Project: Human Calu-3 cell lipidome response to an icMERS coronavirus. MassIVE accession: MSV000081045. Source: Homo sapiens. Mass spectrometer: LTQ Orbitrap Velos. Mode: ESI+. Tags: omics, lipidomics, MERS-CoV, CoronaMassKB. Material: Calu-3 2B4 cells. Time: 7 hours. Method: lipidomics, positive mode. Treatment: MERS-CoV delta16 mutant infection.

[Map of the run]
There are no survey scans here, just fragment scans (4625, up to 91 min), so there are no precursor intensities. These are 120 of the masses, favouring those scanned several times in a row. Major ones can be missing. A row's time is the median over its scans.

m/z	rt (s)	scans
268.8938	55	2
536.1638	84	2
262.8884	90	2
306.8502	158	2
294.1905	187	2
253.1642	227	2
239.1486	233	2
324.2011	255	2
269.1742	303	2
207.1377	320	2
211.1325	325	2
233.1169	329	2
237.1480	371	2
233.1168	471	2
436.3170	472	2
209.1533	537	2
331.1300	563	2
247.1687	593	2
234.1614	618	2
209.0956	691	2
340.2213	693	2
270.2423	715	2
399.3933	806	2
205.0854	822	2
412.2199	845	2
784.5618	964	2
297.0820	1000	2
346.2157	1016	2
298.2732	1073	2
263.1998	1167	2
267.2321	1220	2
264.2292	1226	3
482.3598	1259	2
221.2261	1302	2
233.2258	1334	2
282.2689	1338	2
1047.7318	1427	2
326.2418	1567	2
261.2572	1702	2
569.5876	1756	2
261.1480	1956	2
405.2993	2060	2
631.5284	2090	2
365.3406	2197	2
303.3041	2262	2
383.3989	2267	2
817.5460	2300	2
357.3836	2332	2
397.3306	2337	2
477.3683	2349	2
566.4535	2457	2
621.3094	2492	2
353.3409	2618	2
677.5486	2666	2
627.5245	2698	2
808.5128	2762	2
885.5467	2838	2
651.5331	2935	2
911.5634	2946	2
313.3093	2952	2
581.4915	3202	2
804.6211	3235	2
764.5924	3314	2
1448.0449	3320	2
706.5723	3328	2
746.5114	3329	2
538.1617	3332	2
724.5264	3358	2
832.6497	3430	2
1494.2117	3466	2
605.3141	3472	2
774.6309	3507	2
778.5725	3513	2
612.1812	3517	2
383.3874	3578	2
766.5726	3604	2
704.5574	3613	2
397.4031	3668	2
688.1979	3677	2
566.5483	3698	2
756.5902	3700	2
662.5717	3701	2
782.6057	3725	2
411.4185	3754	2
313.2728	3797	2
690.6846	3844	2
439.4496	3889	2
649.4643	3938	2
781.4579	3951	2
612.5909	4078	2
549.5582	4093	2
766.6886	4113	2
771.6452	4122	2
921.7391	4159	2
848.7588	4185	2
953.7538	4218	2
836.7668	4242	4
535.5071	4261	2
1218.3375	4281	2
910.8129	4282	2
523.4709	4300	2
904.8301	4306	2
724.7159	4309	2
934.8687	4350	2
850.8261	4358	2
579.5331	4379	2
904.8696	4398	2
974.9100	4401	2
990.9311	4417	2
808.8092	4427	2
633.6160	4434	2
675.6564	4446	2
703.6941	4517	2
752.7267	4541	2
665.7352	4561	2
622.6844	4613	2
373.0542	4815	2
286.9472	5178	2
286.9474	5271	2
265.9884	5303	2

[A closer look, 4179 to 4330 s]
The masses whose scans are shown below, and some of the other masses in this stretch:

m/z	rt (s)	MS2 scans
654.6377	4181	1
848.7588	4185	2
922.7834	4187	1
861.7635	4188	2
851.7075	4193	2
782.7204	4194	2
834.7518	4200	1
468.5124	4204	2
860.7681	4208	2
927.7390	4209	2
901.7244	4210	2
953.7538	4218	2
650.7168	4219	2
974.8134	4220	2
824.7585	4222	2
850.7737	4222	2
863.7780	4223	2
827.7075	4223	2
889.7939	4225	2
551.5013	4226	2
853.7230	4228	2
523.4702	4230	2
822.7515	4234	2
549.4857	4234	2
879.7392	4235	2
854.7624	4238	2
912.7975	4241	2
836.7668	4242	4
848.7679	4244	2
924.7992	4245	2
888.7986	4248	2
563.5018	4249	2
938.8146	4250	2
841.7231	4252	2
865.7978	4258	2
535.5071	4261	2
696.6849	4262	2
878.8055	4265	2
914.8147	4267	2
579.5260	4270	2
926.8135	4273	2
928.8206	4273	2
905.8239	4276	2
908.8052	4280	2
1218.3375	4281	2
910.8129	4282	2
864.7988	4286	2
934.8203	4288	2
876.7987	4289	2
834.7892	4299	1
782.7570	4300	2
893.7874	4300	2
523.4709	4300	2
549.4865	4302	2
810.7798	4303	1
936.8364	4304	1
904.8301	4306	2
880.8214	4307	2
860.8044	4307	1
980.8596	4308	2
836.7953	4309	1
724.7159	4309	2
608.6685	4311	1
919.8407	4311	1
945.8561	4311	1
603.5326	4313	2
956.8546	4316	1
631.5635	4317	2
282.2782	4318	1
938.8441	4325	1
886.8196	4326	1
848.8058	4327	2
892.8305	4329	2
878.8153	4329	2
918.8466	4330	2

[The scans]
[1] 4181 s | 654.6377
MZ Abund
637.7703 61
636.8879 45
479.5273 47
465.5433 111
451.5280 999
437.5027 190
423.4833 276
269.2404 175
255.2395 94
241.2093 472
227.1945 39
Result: The ion is C41H84NO4+. This scan alone may not settle the call.

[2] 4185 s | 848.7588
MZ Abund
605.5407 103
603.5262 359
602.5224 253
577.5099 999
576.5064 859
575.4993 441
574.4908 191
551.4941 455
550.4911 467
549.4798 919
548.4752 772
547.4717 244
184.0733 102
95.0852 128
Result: The ion is C53H100NO6+. The selected precursor is its M+2 isotope peak.

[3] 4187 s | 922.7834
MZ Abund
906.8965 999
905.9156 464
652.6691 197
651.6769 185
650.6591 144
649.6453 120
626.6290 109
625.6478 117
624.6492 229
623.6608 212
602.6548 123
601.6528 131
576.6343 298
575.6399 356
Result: Best ion formula, uncertain: C59H104NO6+.

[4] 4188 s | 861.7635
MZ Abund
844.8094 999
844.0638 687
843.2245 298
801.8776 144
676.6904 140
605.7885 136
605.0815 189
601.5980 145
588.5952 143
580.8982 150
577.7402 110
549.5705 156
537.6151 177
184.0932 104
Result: Best ion formula, uncertain: C53H101N2O6+. Another ion of the same compound would help confirm this.

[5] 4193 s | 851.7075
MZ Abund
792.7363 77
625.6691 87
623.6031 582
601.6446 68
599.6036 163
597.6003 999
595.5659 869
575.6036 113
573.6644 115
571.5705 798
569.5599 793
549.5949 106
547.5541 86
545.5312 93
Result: Best ion formula, uncertain: C53H96NaO6+. This scan alone may not settle the call.

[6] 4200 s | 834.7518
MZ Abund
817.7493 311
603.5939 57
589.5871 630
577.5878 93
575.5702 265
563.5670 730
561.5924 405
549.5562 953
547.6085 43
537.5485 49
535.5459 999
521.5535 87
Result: Best ion formula, uncertain: C52H100NO6+.

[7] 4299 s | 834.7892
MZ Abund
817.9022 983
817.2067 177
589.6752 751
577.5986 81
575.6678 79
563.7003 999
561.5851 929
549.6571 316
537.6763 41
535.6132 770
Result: Best ion formula, uncertain: C53H104NO5+. This scan alone may not settle the call.

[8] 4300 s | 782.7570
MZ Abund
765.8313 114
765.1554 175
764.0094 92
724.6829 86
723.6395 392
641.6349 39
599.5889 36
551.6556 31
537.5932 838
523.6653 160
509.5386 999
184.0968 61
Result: Best ion formula, uncertain: C49H100NO5+. This scan alone may not settle the call.

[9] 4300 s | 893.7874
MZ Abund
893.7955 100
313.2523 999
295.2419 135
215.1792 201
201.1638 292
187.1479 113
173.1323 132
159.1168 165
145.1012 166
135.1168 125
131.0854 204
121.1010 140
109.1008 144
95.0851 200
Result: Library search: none. No confident formula. Fragments with one fitting formula: 173.1323 C13H17+, 159.1168 C12H15+, 145.1012 C11H13+, 135.1168 C10H15+, 131.0854 C10H11+, 121.1010 C9H13+, 109.1008 C8H13+, 95.0851 C7H11+.

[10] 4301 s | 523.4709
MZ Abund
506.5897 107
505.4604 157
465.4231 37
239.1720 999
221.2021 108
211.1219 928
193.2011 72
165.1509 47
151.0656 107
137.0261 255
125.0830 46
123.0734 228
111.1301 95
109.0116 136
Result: The ion is C33H63O4+. This scan alone may not settle the call. Some main peaks are unassigned, so the spectrum may be mixed.

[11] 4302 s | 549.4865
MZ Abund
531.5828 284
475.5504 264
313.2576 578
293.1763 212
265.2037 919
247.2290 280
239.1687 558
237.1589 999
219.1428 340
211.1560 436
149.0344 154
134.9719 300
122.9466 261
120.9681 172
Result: The ion is C35H65O4+. This scan alone may not settle the call. Some main peaks are unassigned, so the spectrum may be mixed.

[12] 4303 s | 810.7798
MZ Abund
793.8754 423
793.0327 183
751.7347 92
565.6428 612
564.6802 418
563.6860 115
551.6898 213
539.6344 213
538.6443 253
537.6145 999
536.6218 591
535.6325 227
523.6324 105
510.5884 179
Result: Best ion formula, uncertain: C51H102NO5+. The selected precursor is its M+2 isotope peak.

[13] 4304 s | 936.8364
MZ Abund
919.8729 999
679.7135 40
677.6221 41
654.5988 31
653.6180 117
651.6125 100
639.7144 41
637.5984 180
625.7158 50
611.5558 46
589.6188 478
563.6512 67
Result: Best ion formula, uncertain: C61H110NO5+. This scan alone may not settle the call.

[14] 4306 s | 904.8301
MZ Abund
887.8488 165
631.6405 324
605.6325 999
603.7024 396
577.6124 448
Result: Best ion formula, uncertain: C57H110NO6+.

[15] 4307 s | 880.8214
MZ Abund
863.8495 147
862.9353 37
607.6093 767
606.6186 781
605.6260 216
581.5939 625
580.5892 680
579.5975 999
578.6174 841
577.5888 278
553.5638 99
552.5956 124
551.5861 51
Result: Best ion formula, uncertain: C55H108NO6+. The selected precursor is its M+2 isotope peak.

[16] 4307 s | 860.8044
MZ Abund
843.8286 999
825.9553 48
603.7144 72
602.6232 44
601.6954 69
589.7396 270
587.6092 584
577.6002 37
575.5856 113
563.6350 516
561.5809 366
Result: Best ion formula, uncertain: C55H106NO5+. This scan alone may not settle the call.

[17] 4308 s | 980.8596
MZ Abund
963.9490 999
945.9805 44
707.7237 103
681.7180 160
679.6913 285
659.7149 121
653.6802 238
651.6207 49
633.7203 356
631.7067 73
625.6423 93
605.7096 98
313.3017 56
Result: Best ion formula, uncertain: C63H114NO6+. This scan alone may not settle the call.

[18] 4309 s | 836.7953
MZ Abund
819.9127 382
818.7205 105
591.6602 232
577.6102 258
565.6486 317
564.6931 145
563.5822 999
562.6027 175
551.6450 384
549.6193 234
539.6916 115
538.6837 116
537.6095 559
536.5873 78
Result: Best ion formula, uncertain: C53H104NO5+. The selected precursor is its M+2 isotope peak.

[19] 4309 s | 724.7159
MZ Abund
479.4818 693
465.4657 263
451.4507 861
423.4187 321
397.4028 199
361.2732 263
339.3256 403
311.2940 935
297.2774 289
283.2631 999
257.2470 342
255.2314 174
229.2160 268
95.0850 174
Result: Best ion formula, uncertain: C46H94NO4+.
Peak assignments:
- 479.4818: C32H63O2+
- 465.4657: C31H61O2+
- 451.4507: C30H59O2+
- 423.4187: C28H55O2+
- 397.4028: C26H53O2+
- 339.3256: C22H43O2+
- 311.2940: C20H39O2+
- 297.2774: C19H37O2+
- 283.2631: C18H35O2+
- 257.2470: C16H33O2+
- 255.2314: C16H31O2+
- 229.2160: C14H29O2+
- 95.0850: C7H11+

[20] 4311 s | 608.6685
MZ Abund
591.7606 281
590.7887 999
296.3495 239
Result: Reads as inorganic or metal-containing ion.

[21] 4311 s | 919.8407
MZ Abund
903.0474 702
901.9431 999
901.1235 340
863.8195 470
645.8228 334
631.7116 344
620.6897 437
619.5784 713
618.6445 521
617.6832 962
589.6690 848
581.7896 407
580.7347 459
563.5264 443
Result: Best ion formula, uncertain: C57H111N2O6+. Another ion of the same compound would help confirm this.

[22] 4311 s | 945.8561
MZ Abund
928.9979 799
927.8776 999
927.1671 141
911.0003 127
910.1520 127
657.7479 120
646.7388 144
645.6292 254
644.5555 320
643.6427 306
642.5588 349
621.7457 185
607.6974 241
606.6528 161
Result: Best ion formula, uncertain: C59H113N2O6+. Another ion of the same compound would help confirm this.

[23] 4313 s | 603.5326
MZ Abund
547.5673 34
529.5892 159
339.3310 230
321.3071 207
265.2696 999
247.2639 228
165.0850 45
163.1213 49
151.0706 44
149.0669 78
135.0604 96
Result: The ion is C39H71O4+. This scan alone may not settle the call. Some main peaks are unassigned, so the spectrum may be mixed.

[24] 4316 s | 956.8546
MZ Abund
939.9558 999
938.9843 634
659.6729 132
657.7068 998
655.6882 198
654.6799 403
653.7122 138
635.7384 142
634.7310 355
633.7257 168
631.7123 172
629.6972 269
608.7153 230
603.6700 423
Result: Best ion formula, uncertain: C61H112NO6+. The selected precursor is its M+2 isotope peak.

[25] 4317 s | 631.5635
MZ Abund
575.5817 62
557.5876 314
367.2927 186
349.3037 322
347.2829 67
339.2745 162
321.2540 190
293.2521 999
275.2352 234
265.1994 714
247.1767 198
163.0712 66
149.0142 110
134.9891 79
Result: The ion is C41H75O4+. This scan alone may not settle the call. Some main peaks are unassigned, so the spectrum may be mixed.

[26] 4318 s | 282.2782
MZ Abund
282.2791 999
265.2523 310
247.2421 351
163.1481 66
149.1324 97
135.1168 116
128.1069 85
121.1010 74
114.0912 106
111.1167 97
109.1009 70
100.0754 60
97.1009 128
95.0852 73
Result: Tentatively the lipid FA 18:1 amide (C18H35NO, [M+H]+).
Peak assignments:
- 282.2791: C18H36NO+ precursor
- 265.2523: C18H33O+ (NH3 lost)
- 247.2421: C18H31+ (H2O + NH3 lost)
- 149.1324: C11H17+
- 135.1168: C10H15+
- 128.1069: C7H14NO+ (C11H22 lost)
- 121.1010: C9H13+
- 114.0912: C6H12NO+ (C12H24 lost)
- 111.1167: C8H15+ (C10H21NO lost)
- 109.1009: C8H13+ (C10H23NO lost)
- 100.0754: C5H10NO+ (C13H26 lost)
- 97.1009: C7H13+ (C11H23NO lost)
- 95.0852: C7H11+ (C11H25NO lost)

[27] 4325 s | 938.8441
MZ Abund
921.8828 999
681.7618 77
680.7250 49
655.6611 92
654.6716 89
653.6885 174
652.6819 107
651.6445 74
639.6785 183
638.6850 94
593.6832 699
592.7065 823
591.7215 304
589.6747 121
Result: Best ion formula, uncertain: C61H110NO5+. The selected precursor is its M+2 isotope peak.

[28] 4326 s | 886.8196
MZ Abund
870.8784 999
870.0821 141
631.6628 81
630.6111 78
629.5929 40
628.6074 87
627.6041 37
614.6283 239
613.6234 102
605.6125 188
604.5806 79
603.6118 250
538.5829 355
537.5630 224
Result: Best ion formula, uncertain: C57H108NO5+. This scan alone may not settle the call. Some main peaks are unassigned, so the spectrum may be mixed.

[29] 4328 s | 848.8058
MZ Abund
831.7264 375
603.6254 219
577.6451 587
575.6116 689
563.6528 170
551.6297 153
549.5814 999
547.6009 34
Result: Best ion formula, uncertain: C54H106NO5+.

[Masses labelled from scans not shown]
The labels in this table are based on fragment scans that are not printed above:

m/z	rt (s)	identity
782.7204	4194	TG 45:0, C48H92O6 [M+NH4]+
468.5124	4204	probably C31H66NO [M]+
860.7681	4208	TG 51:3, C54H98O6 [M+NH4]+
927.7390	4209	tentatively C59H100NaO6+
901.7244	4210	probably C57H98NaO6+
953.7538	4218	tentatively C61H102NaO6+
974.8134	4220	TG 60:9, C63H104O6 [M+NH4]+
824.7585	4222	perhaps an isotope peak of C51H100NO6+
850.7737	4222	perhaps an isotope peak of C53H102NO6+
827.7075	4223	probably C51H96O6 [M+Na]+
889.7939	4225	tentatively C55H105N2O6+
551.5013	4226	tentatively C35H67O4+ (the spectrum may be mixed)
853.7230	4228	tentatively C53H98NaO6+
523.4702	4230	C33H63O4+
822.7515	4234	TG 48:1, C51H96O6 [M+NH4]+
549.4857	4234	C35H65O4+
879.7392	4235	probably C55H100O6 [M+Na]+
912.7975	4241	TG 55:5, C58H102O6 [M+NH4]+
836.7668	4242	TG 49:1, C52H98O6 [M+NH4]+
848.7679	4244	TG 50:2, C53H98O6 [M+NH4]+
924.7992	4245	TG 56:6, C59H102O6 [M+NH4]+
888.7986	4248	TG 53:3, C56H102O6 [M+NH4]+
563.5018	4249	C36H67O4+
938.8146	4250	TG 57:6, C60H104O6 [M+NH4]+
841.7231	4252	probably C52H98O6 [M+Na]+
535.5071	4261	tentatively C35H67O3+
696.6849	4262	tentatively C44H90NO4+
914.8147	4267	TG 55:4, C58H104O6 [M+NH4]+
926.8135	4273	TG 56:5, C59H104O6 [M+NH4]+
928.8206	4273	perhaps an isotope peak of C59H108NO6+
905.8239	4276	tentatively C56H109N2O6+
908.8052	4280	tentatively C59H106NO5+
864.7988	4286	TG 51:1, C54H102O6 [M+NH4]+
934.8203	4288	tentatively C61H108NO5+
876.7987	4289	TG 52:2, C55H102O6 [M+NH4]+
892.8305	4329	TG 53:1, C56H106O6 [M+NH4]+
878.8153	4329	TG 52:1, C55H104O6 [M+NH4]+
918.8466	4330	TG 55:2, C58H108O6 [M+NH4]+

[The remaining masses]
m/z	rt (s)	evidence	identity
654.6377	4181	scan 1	probably C41H84NO4+
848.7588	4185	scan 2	perhaps an isotope peak of C53H100NO6+
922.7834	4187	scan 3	tentatively C59H104NO6+
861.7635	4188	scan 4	tentatively C53H101N2O6+
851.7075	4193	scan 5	tentatively C53H96NaO6+
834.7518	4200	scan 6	tentatively C52H100NO6+
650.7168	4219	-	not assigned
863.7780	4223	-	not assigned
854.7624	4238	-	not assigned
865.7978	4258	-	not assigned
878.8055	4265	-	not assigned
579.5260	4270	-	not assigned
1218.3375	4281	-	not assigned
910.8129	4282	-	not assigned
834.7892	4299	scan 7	tentatively C53H104NO5+
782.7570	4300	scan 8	tentatively C49H100NO5+
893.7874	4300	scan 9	not assigned
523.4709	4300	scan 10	probably C33H63O4+ (the spectrum may be mixed)
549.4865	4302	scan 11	probably C35H65O4+ (the spectrum may be mixed)
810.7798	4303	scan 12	perhaps an isotope peak of C51H102NO5+
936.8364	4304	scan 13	tentatively C61H110NO5+
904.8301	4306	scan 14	tentatively C57H110NO6+
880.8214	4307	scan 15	perhaps an isotope peak of C55H108NO6+
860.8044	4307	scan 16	tentatively C55H106NO5+
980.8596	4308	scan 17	tentatively C63H114NO6+
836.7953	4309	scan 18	perhaps an isotope peak of C53H104NO5+
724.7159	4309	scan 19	tentatively C46H94NO4+
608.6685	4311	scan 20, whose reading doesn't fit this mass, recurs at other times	not assigned (perhaps background, or a peak's tail)
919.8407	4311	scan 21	tentatively C57H111N2O6+
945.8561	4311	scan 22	tentatively C59H113N2O6+
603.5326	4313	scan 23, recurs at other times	probably C39H71O4+ (the spectrum may be mixed) (perhaps background, or a peak's tail)
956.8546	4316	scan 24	perhaps an isotope peak of C61H112NO6+
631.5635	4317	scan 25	probably C41H75O4+ (the spectrum may be mixed)
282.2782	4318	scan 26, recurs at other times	tentatively FA 18:1 amide, C18H35NO [M+H]+, usually a lab contaminant (perhaps background, or a peak's tail)
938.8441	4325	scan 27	perhaps an isotope peak of C61H110NO5+
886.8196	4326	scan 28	tentatively C57H108NO5+ (the spectrum may be mixed)
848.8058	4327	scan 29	tentatively C54H106NO5+